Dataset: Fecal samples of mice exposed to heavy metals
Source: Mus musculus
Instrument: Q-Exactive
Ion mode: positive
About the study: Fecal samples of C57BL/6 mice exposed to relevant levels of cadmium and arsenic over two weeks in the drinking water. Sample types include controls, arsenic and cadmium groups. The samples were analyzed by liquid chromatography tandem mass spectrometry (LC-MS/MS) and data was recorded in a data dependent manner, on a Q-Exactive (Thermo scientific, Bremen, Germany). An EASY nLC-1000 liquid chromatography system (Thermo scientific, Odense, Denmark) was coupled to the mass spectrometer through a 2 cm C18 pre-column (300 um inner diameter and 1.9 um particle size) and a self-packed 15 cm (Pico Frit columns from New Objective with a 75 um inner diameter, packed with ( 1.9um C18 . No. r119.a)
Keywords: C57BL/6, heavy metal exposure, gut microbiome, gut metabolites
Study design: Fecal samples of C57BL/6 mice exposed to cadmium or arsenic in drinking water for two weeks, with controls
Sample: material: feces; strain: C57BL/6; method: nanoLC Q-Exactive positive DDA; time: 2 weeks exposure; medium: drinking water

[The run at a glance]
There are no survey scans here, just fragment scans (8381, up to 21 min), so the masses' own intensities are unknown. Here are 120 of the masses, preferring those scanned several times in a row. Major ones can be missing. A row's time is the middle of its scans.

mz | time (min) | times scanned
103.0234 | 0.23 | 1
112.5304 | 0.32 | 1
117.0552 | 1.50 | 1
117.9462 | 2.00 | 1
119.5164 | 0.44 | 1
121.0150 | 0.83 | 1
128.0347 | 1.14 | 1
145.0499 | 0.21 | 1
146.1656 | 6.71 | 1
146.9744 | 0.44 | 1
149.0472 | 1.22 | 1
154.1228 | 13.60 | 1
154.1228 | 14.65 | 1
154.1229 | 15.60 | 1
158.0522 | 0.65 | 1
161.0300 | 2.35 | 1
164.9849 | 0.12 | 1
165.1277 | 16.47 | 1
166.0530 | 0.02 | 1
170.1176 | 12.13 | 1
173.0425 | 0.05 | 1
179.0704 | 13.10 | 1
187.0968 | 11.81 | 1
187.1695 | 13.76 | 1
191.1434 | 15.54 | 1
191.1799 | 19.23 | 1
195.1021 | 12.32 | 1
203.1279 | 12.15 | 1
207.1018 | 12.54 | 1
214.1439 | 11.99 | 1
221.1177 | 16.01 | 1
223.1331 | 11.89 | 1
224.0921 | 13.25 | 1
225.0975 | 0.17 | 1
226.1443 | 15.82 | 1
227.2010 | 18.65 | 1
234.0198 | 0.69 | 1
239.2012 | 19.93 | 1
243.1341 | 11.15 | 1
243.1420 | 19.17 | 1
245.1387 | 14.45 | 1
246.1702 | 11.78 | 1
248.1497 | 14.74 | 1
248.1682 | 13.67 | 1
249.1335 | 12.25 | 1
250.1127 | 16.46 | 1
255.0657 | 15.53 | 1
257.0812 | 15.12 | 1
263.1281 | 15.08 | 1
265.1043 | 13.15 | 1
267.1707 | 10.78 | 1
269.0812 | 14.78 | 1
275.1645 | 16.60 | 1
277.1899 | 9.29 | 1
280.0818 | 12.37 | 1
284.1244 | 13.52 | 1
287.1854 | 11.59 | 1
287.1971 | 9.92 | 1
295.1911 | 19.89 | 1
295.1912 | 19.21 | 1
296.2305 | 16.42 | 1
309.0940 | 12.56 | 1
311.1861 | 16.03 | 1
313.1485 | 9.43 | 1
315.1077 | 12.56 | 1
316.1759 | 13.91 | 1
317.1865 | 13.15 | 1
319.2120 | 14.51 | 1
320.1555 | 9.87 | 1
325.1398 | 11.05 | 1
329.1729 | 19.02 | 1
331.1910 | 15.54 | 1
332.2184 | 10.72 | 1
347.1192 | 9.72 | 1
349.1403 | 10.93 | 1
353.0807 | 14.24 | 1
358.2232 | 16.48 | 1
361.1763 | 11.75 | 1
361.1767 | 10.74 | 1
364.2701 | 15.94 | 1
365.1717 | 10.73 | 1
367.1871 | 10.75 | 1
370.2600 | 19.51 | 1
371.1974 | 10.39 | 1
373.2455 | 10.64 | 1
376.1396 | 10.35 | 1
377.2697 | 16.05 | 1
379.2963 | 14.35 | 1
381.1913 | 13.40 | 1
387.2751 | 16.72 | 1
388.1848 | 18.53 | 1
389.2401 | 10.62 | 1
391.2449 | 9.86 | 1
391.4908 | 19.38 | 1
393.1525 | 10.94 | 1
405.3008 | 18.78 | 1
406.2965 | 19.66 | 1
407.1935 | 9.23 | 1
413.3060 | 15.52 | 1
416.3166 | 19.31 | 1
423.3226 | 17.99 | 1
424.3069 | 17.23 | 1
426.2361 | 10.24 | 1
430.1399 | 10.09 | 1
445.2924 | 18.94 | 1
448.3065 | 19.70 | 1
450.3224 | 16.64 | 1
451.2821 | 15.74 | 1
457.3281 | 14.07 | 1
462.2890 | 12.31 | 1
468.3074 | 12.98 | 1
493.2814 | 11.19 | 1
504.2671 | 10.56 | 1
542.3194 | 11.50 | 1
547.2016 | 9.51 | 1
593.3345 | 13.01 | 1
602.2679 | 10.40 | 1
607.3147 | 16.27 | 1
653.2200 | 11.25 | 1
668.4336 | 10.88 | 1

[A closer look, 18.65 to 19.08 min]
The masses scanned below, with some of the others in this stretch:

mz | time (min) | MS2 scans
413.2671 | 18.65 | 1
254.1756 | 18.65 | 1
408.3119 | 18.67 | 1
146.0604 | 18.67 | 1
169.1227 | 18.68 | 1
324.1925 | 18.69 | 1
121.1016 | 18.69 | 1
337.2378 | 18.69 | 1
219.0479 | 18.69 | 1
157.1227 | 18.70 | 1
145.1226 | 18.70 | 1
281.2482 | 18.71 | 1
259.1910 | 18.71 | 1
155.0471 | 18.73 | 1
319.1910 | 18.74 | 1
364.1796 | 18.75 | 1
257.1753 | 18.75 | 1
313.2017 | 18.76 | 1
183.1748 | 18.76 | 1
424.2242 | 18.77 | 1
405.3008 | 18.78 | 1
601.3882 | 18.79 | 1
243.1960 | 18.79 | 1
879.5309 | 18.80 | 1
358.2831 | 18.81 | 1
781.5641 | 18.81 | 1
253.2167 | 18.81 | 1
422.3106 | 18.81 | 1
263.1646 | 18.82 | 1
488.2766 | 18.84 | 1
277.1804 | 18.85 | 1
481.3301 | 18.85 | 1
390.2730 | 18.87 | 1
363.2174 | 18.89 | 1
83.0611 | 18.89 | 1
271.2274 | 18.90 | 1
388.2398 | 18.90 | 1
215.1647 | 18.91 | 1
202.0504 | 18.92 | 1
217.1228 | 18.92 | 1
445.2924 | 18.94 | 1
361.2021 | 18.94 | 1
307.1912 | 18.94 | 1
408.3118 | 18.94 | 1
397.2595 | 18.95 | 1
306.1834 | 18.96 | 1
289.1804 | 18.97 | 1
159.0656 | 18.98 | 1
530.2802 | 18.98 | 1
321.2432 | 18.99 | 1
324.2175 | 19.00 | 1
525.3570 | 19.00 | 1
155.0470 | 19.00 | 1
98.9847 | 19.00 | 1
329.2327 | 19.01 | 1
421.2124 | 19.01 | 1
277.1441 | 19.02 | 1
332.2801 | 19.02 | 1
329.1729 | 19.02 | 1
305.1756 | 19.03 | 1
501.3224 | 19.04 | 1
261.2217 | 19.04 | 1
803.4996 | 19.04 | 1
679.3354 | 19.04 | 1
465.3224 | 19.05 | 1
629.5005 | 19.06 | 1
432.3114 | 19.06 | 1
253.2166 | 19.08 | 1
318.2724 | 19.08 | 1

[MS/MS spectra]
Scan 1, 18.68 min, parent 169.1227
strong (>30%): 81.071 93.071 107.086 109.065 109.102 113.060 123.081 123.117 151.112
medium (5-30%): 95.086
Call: Ion formula C10H17O2+; adduct and structure open.
Assigned peaks:
81.071: C6H9+ loss of C4H8O2
93.071: C7H9+ loss of C3H8O2
95.086: C7H11+ loss of C3H6O2
107.086: C8H11+ loss of C2H6O2
109.065: C7H9O+ loss of C3H8O
109.102: C8H13+ loss of C2H4O2
113.060: C6H9O2+ loss of C4H8
123.081: C8H11O+ loss of C2H6O
123.117: C9H15+ loss of CH2O2
151.112: C10H15O+ loss of H2O

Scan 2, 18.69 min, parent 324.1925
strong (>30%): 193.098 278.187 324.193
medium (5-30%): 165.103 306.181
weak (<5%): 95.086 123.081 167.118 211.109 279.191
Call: Ion C16H26N3O4+, likely [M+H]+ of C16H25N3O4; structure open.
Assigned peaks:
165.103: C9H13N2O+
193.098: C10H13N2O2+
278.187: C15H24N3O2+ loss of CH2O2
324.193: C16H26N3O4+ precursor

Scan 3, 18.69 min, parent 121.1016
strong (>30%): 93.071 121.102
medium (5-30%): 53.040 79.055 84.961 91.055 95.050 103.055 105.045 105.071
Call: Ion formula C9H13+; adduct and structure open.
Ranked candidates for C9H14O [M+H-H2O]+:
2-methylocta-3,5,7-trien-2-ol, C=CC=CC=CC(C)(C)O: 0.13
nona-3,5,7-trien-2-ol, CC=CC=CC=CC(C)O: 0.09
2,6-dimethylhept-5-en-3-yn-2-ol, CC(C)=CC#CC(C)(C)O: 0.04
something else: 0.74
Assigned peaks:
53.040: C4H5+ loss of C5H8
79.055: C6H7+ loss of C3H6
91.055: C7H7+ loss of C2H6
93.071: C7H9+ loss of C2H4
105.071: C8H9+ loss of CH4
121.102: C9H13+ precursor

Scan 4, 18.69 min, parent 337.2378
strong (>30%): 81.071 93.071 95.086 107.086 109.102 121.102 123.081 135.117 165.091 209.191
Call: Ion C20H33O4+, likely [M+H]+ of C20H32O4; structure open.
Assigned peaks:
81.071: C6H9+
93.071: C7H9+
95.086: C7H11+
107.086: C8H11+
109.102: C8H13+
121.102: C9H13+
123.081: C8H11O+
135.117: C10H15+
165.091: C10H13O2+
209.191: C14H25O+

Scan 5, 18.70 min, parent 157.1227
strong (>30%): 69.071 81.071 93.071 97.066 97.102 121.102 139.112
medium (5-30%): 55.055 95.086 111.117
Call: Ion C9H17O2+, likely [M+H]+ of C9H16O2; structure open.
Ranked candidates for C9H16O2 [M+H]+:
Delta-nonalactone, CCCCC1CCCC(=O)O1: 0.07
-Nonanolactone, CCCCCC1CCC(=O)O1: 0.05
3-Methyl-4-octanolide, CCCCC1OC(=O)CC1C: 0.04
something else: 0.84
Assigned peaks:
55.055: C4H7+
69.071: C5H9+ loss of C4H8O2
81.071: C6H9+ loss of C3H8O2
93.071: C7H9+
95.086: C7H11+ loss of C2H6O2
97.066: C6H9O+ loss of C3H8O
97.102: C7H13+ loss of C2H4O2
111.117: C8H15+ loss of CH2O2
121.102: C9H13+ loss of 2 H2O
139.112: C9H15O+ loss of H2O

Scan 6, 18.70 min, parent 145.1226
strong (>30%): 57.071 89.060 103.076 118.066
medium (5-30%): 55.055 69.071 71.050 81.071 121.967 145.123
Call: Ion C8H17O2+, likely [M+H]+ of C8H16O2; structure open.
Ranked candidates for C8H16O2 [M+H]+:
octanoate, CCCCCCCC(=O)O: 0.10
2-ethylhex-1-ene-1,1-diol, CCCCC(CC)=C(O)O: 0.05
something else: 0.85
Assigned peaks:
55.055: C4H7+ loss of C4H10O2
57.071: C4H9+ loss of C4H8O2
69.071: C5H9+ loss of C3H8O2
71.050: C4H7O+ loss of C4H10O
81.071: C6H9+
103.076: C5H11O2+ loss of C3H6
145.123: C8H17O2+ precursor

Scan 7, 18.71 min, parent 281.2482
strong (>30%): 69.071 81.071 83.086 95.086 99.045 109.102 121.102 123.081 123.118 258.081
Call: Ion formula C18H33O2+; adduct and structure open.
Assigned peaks:
69.071: C5H9+
81.071: C6H9+
83.086: C6H11+
95.086: C7H11+
99.045: C5H7O2+
109.102: C8H13+
121.102: C9H13+
123.081: C8H11O+
123.118: C9H15+

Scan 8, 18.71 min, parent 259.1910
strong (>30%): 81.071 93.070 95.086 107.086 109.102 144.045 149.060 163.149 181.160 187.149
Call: Ion C14H27O4+, likely [M+H]+ of C14H26O4; structure open.
Assigned peaks:
81.071: C6H9+
93.070: C7H9+
95.086: C7H11+
107.086: C8H11+
109.102: C8H13+
163.149: C12H19+
181.160: C12H21O+ loss of C2H6O3
187.149: C14H19+

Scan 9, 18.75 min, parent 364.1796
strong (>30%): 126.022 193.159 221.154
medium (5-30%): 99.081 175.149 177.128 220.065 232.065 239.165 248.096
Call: Ion C16H30NO6S+, likely [M+H]+ of C16H29NO6S; structure open. Class: Fatty Acyls.
Ranked candidates for C16H29NO6S [M+H]+:
CCCCCC(=O)CCC(=O)CCCCC(=O)NCCS(=O)(=O)O (in silico): 0.15
CCCCCC(=O)CCCC(=O)CCCC(=O)NCCS(=O)(=O)O (in silico): 0.03
something else: 0.82
Assigned peaks:
99.081: C6H11O+
126.022: C2H8NO3S+
175.149: C13H19+
177.128: C12H17O+
193.159: C13H21O+
220.065: C8H14NO4S+
221.154: C14H21O2+
232.065: C9H14NO4S+
239.165: C14H23O3+
248.096: C10H18NO4S+

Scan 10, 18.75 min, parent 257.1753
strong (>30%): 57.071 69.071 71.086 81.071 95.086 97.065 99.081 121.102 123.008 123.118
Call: Ion formula C14H25O4+; adduct and structure open.
Assigned peaks:
57.071: C4H9+
69.071: C5H9+
71.086: C5H11+
81.071: C6H9+
95.086: C7H11+
97.065: C6H9O+
99.081: C6H11O+
121.102: C9H13+
123.118: C9H15+

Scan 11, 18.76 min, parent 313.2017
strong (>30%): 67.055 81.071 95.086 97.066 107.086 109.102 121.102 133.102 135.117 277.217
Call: Ion formula C17H29O5+; adduct and structure open. This ion alone may not settle the call.
Assigned peaks:
67.055: C5H7+
81.071: C6H9+
95.086: C7H11+
97.066: C6H9O+
107.086: C8H11+
109.102: C8H13+
121.102: C9H13+
133.102: C10H13+
135.117: C10H15+

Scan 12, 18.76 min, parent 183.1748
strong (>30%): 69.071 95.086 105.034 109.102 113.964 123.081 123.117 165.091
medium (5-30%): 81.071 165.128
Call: Ion C12H23O+, likely [M+H]+ of C12H22O; structure open.

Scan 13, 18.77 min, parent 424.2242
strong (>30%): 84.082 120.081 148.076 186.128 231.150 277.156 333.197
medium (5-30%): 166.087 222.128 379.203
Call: Ion C24H30N3O4+, likely [M+H]+ of C24H29N3O4; structure open.
Assigned peaks:
84.082: C5H10N+
120.081: C8H10N+
148.076: C9H10NO+
166.087: C9H12NO2+
186.128: C13H16N+
222.128: C16H16N+
231.150: C14H19N2O+
277.156: C15H21N2O3+
333.197: C22H25N2O+ loss of C2H5NO3
379.203: C23H27N2O3+ loss of CH3NO

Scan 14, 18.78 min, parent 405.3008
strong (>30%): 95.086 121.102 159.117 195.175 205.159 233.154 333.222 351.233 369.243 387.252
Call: Best ion formula, uncertain: C25H41O4+.
Assigned peaks:
95.086: C7H11+
121.102: C9H13+
159.117: C12H15+
195.175: C13H23O+
205.159: C14H21O+
233.154: C15H21O2+

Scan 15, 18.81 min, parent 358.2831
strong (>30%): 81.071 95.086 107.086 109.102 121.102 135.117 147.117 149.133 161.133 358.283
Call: Fragments with one fitting formula: 161.133 C12H17+, 149.133 C11H17+, 147.117 C11H15+, 135.117 C10H15+, 121.102 C9H13+, 109.102 C8H13+, 107.086 C8H11+, 95.086 C7H11+, 81.071 C6H9+. Formula: undetermined. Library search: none.

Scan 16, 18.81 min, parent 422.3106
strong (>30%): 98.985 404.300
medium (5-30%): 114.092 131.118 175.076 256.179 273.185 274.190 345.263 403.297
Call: Fragments with one fitting formula: 131.118 C6H15N2O+, 114.092 C6H12NO+. Formula: undetermined. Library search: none.

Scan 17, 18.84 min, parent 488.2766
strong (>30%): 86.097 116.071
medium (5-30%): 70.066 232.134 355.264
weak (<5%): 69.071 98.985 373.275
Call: Ion C26H38N3O6+, likely [M+H]+ of C26H37N3O6; structure open.
Ranked candidates for C26H37N3O6 [M+H]+:
CCC(C)C(NC(=O)C(=O)Cc1ccccc1)C(=O)NC(C(=O)N1CCCC1C(=O)O)C(C)CC (in silico): 0.09
CCC(C)C(NC(=O)C(CC(C)C)NC(=O)C(=O)Cc1ccccc1)C(=O)N1CCCC1C(=O)O (in silico): 0.03
something else: 0.88
Assigned peaks:
70.066: C4H8N+
86.097: C5H12N+
116.071: C5H10NO2+
232.134: C14H18NO2+

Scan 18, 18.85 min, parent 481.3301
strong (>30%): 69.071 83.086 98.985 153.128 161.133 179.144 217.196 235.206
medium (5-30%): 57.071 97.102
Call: Fragments with one fitting formula: 161.133 C12H17+, 97.102 C7H13+, 83.086 C6H11+, 69.071 C5H9+. Candidate ion formulas, none certain: C24H50O7P+, score 0.29. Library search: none.

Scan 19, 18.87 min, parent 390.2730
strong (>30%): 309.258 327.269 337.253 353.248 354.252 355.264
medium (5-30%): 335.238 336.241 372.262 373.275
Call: Formula: undetermined. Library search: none.

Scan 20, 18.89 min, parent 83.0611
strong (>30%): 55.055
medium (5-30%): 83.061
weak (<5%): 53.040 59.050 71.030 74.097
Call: Ion C4H7N2+, likely [M+H]+ of C4H6N2; structure open.

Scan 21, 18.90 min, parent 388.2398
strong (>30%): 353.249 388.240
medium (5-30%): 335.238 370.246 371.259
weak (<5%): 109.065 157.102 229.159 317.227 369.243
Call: Fragments with one fitting formula: 157.102 C12H13+, 109.065 C7H9O+. Formula: undetermined. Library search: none.

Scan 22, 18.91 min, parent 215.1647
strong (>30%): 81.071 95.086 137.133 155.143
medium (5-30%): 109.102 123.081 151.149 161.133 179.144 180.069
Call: Ion C12H23O3+, likely [M+H]+ of C12H22O3; structure open.
Assigned peaks:
81.071: C6H9+
95.086: C7H11+
109.102: C8H13+
137.133: C10H17+ loss of C2H6O3
151.149: C11H19+ loss of CH2O2 + H2O
155.143: C10H19O+ loss of C2H4O2
161.133: C12H17+ loss of 3 H2O
179.144: C12H19O+ loss of 2 H2O

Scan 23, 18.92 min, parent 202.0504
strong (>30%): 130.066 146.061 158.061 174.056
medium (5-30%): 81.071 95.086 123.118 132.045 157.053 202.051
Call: Ion formula C11H8NO3+; adduct and structure open.
Assigned peaks:
130.066: C9H8N+ loss of C2O3
132.045: C8H6NO+ loss of C3H2O2
146.061: C9H8NO+ loss of C2O2
157.053: C10H7NO+•
158.061: C10H8NO+ loss of CO2
174.056: C10H8NO2+ loss of CO
202.051: C11H8NO3+ precursor

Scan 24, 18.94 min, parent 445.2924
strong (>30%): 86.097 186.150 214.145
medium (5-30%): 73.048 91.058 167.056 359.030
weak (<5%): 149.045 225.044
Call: Tentatively Subenniatin A, CC(C)C(O)C(=O)N(C)C(C(=O)OC(C(=O)N(C)C(C(=O)O)C(C)C)C(C)C)C(C)C (C22H40N2O7, [M+H]+).
Ranked candidates for C22H40N2O7 [M+H]+:
Subenniatin A, CC(C)C(O)C(=O)N(C)C(C(=O)OC(C(=O)N(C)C(C(=O)O)C(C)C)C(C)C)C(C)C: 0.58
something else: 0.42
Assigned peaks:
86.097: C5H12N+
167.056: C5H11O6+
186.150: C10H20NO2+
214.145: C11H20NO3+

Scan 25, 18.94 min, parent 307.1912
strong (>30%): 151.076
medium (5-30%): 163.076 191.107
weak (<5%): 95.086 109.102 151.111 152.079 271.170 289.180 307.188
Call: [M+H]+ of C18H26O4; a weak lead is 5'-Carboxy-gamma-chromanol, Cc1c(O)cc2c(c1C)OC(C)(CCCC(C)C(=O)O)CC2 or something close to it.
Ranked candidates for C18H26O4 [M+H]+:
5'-Carboxy-gamma-chromanol, Cc1c(O)cc2c(c1C)OC(C)(CCCC(C)C(=O)O)CC2: 0.40
something else: 0.60
Assigned peaks:
95.086: C7H11+
109.102: C8H13+
151.076: C9H11O2+
163.076: C10H11O2+
191.107: C12H15O2+
271.170: C18H23O2+ loss of 2 H2O
289.180: C18H25O3+ loss of H2O

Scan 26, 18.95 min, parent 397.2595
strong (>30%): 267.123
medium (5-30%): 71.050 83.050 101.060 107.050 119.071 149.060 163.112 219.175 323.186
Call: Likely CC(C)(C)c1cc(CCC(=O)OCC(CO)(CO)CO)cc(C(C)(C)C)c1O (C22H36O6, [M+H]+). Class: Fatty Acyls.
Ranked candidates for C22H36O6 [M+H]+:
CC(C)(C)c1cc(CCC(=O)OCC(CO)(CO)CO)cc(C(C)(C)C)c1O: 0.71
CC(C)(C)c1cc(CCC(=O)C(O)C(CO)(CO)CO)cc(C(C)(C)C)c1O: 0.03
something else: 0.26
Assigned peaks:
71.050: C4H7O+
83.050: C5H7O+
101.060: C5H9O2+
107.050: C7H7O+ hydroxybenzyl
119.071: C5H11O3+ (*CC(CO)(CO)CO)
149.060: C9H9O2+
163.112: C11H15O+
219.175: C15H23O+ (*Cc1cc(C(C)(C)C)c(O)c(C(C)(C)C)c1)
267.123: C14H19O5+
323.186: C18H27O5+ loss of C4H10O

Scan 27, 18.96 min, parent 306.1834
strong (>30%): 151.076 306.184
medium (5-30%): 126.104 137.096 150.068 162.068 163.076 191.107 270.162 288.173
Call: Losses from the precursor: H2O to 288.173. Candidate ion formulas, none certain: C14H29NO4P+, score 0.11. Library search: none.

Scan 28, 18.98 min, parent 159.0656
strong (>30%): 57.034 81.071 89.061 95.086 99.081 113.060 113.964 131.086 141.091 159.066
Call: Ion C7H11O4+, likely [M+H]+ of C7H10O4; structure open.
Assigned peaks:
57.034: C3H5O+
81.071: C6H9+ loss of CH2O4
89.061: C4H9O2+ loss of C3H2O2
113.060: C6H9O2+ loss of CH2O2
159.066: C7H11O4+ precursor

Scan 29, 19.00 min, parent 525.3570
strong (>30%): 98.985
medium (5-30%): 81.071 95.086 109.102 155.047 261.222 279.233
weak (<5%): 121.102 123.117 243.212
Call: Fragments with one fitting formula: 109.102 C8H13+, 95.086 C7H11+, 81.071 C6H9+. Candidate ion formulas, none certain: C26H54O8P+, score 0.11. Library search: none.

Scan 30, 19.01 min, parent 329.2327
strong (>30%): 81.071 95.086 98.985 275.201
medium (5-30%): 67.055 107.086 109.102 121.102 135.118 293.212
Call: Ion formula C18H33O5+; adduct and structure open. This ion alone may not settle the call.
Assigned peaks:
67.055: C5H7+
81.071: C6H9+
95.086: C7H11+
107.086: C8H11+
109.102: C8H13+
121.102: C9H13+
135.118: C10H15+
275.201: C18H27O2+ loss of 3 H2O
293.212: C18H29O3+ loss of 2 H2O

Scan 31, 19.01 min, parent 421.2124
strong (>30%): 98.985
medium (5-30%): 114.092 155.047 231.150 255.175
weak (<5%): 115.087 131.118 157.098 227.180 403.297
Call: Ion formula C16H39O8P2+; adduct and structure open. Class: Organic phosphoric acids and derivatives.
Ranked candidates for C8H19O4P [2M+H]+:
Di-n-butyl phosphate, CCCCOP(=O)(O)OCCCC: 0.17
something else: 0.83
Assigned peaks:
98.985: H4O4P+
155.047: C4H12O4P+

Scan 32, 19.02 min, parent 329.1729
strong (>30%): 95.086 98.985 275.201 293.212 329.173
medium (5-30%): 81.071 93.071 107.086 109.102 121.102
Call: Best ion formula, uncertain: C18H26NaO4+.
Assigned peaks:
81.071: C6H9+
93.071: C7H9+
95.086: C7H11+
107.086: C8H11+
109.102: C8H13+
121.102: C9H13+
329.173: C18H26NaO4+ precursor

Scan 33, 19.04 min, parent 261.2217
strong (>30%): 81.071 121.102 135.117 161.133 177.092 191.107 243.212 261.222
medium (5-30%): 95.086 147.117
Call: Ion formula C18H29O+; adduct and structure open.
Assigned peaks:
81.071: C6H9+
95.086: C7H11+
121.102: C9H13+
135.117: C10H15+
147.117: C11H15+
161.133: C12H17+
243.212: C18H27+ loss of H2O
261.222: C18H29O+ precursor

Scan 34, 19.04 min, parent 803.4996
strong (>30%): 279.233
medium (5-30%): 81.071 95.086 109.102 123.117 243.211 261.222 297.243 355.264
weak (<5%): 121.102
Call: Fragments with one fitting formula: 123.117 C9H15+, 109.102 C8H13+, 95.086 C7H11+, 81.071 C6H9+. Formula: undetermined. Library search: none.

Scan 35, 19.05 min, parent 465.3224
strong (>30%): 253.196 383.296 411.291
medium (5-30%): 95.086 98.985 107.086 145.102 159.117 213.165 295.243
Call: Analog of Varanic acid (CC(CCC(O)C(C)C(=O)O)C1CCC2C3C(O)CC4CC(O)CCC4(C)C3CC(O)C12C); mass difference -2.0157, -H2. Formula C27H44O6, [M+H]+. The formula is firmer than the structure.
Assigned peaks:
95.086: C7H11+
107.086: C8H11+
145.102: C11H13+
159.117: C12H15+
213.165: C16H21+
253.196: C19H25+
411.291: C27H39O3+ loss of 3 H2O

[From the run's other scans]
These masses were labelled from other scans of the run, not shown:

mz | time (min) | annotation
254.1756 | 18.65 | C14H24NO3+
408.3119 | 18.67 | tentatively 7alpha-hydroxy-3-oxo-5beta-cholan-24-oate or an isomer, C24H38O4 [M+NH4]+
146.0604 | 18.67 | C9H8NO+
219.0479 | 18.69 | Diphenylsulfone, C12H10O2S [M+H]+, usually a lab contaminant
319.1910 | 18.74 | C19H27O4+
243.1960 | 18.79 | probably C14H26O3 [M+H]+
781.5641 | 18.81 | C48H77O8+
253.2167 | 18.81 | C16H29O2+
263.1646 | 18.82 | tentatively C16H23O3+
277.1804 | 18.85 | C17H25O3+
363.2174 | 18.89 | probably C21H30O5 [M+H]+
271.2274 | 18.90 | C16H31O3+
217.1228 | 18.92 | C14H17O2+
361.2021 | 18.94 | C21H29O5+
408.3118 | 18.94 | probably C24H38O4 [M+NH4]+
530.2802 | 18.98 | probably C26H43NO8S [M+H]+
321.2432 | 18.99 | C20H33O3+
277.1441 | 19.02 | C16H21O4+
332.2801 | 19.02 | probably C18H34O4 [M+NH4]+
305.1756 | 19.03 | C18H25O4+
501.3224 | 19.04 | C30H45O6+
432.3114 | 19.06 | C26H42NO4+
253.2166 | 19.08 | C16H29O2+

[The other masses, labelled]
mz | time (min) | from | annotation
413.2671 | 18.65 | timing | probably [M+Na]+ of the molecule that gives 408.3119 (tentatively 7alpha-hydroxy-3-oxo-5beta-cholan-24-oate or an isomer)
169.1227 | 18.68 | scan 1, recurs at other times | C10H17O2+ (perhaps background, or a peak's tail)
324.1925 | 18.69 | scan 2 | probably C16H25N3O4 [M+H]+
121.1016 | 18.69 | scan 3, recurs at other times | C9H13+ (perhaps background, or a peak's tail)
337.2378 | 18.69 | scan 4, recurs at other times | probably C20H32O4 [M+H]+ (perhaps background, or a peak's tail)
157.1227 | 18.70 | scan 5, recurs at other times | probably C9H16O2 [M+H]+ (perhaps background, or a peak's tail)
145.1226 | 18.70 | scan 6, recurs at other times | probably C8H16O2 [M+H]+ (perhaps background, or a peak's tail)
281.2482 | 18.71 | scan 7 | C18H33O2+
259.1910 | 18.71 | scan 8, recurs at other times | probably C14H26O4 [M+H]+ (perhaps background, or a peak's tail)
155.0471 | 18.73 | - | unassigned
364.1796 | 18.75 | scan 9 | probably C16H29NO6S [M+H]+
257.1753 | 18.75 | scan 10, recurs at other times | C14H25O4+ (perhaps background, or a peak's tail)
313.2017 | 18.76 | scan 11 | probably C17H29O5+
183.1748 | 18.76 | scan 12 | probably C12H22O [M+H]+
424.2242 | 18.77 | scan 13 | probably C24H29N3O4 [M+H]+
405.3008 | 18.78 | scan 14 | tentatively C25H41O4+
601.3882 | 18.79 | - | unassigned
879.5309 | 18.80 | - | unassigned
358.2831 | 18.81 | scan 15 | unassigned
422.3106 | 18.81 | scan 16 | unassigned
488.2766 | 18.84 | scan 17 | probably C26H37N3O6 [M+H]+
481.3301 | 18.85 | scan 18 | unassigned
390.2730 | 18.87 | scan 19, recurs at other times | unassigned (perhaps background, or a peak's tail)
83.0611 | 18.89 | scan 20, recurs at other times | probably C4H6N2 [M+H]+ (perhaps background, or a peak's tail)
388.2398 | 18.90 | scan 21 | unassigned
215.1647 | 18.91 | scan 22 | probably C12H22O3 [M+H]+
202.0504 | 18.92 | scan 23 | C11H8NO3+
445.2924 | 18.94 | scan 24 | tentatively Subenniatin A, C22H40N2O7 [M+H]+
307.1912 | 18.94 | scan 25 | tentatively 5'-Carboxy-gamma-chromanol or an isomer, C18H26O4 [M+H]+
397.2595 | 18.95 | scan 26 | likely CC(C)(C)c1cc(CCC(=O)OCC(CO)(CO)CO)cc(C(C)(C)C)c1O, C22H36O6 [M+H]+, usually a lab contaminant
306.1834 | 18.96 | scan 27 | unassigned
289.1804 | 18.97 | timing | probably [M+H-H2O]+ of the molecule that gives 307.1912 (tentatively 5'-Carboxy-gamma-chromanol or an isomer)
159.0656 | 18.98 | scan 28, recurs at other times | probably C7H10O4 [M+H]+ (perhaps background, or a peak's tail)
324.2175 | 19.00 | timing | probably [M+NH4]+ of the molecule that gives 307.1912 (tentatively 5'-Carboxy-gamma-chromanol or an isomer)
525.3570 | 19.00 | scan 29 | unassigned
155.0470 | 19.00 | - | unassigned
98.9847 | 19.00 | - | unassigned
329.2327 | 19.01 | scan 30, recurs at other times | probably C18H33O5+ (perhaps background, or a peak's tail)
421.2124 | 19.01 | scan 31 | C16H39O8P2+
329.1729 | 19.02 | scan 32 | tentatively C18H26NaO4+
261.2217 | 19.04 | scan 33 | C18H29O+
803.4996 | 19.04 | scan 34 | unassigned
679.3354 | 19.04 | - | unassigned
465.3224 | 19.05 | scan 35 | probably C27H44O6 [M+H]+
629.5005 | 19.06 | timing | probably [2M+H]+ of the molecule that gives 332.2801 (C18H34O4)
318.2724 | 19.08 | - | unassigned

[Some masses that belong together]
- At 18.67 min, 2 masses probably come from one molecule, tentatively 7alpha-hydroxy-3-oxo-5beta-cholan-24-oate or an isomer (C24H38O4): 408.3119 [M+NH4]+ and 413.2671 [M+Na]+.
- At 18.94 min, 3 masses probably come from one molecule, tentatively 5'-Carboxy-gamma-chromanol or an isomer (C18H26O4): 307.1912 [M+H]+, 324.2175 [M+NH4]+ and 289.1804 [M+H-H2O]+.
- At 19.02 min, 2 masses probably come from one molecule, C18H34O4: 332.2801 [M+NH4]+ and 629.5005 [2M+H]+.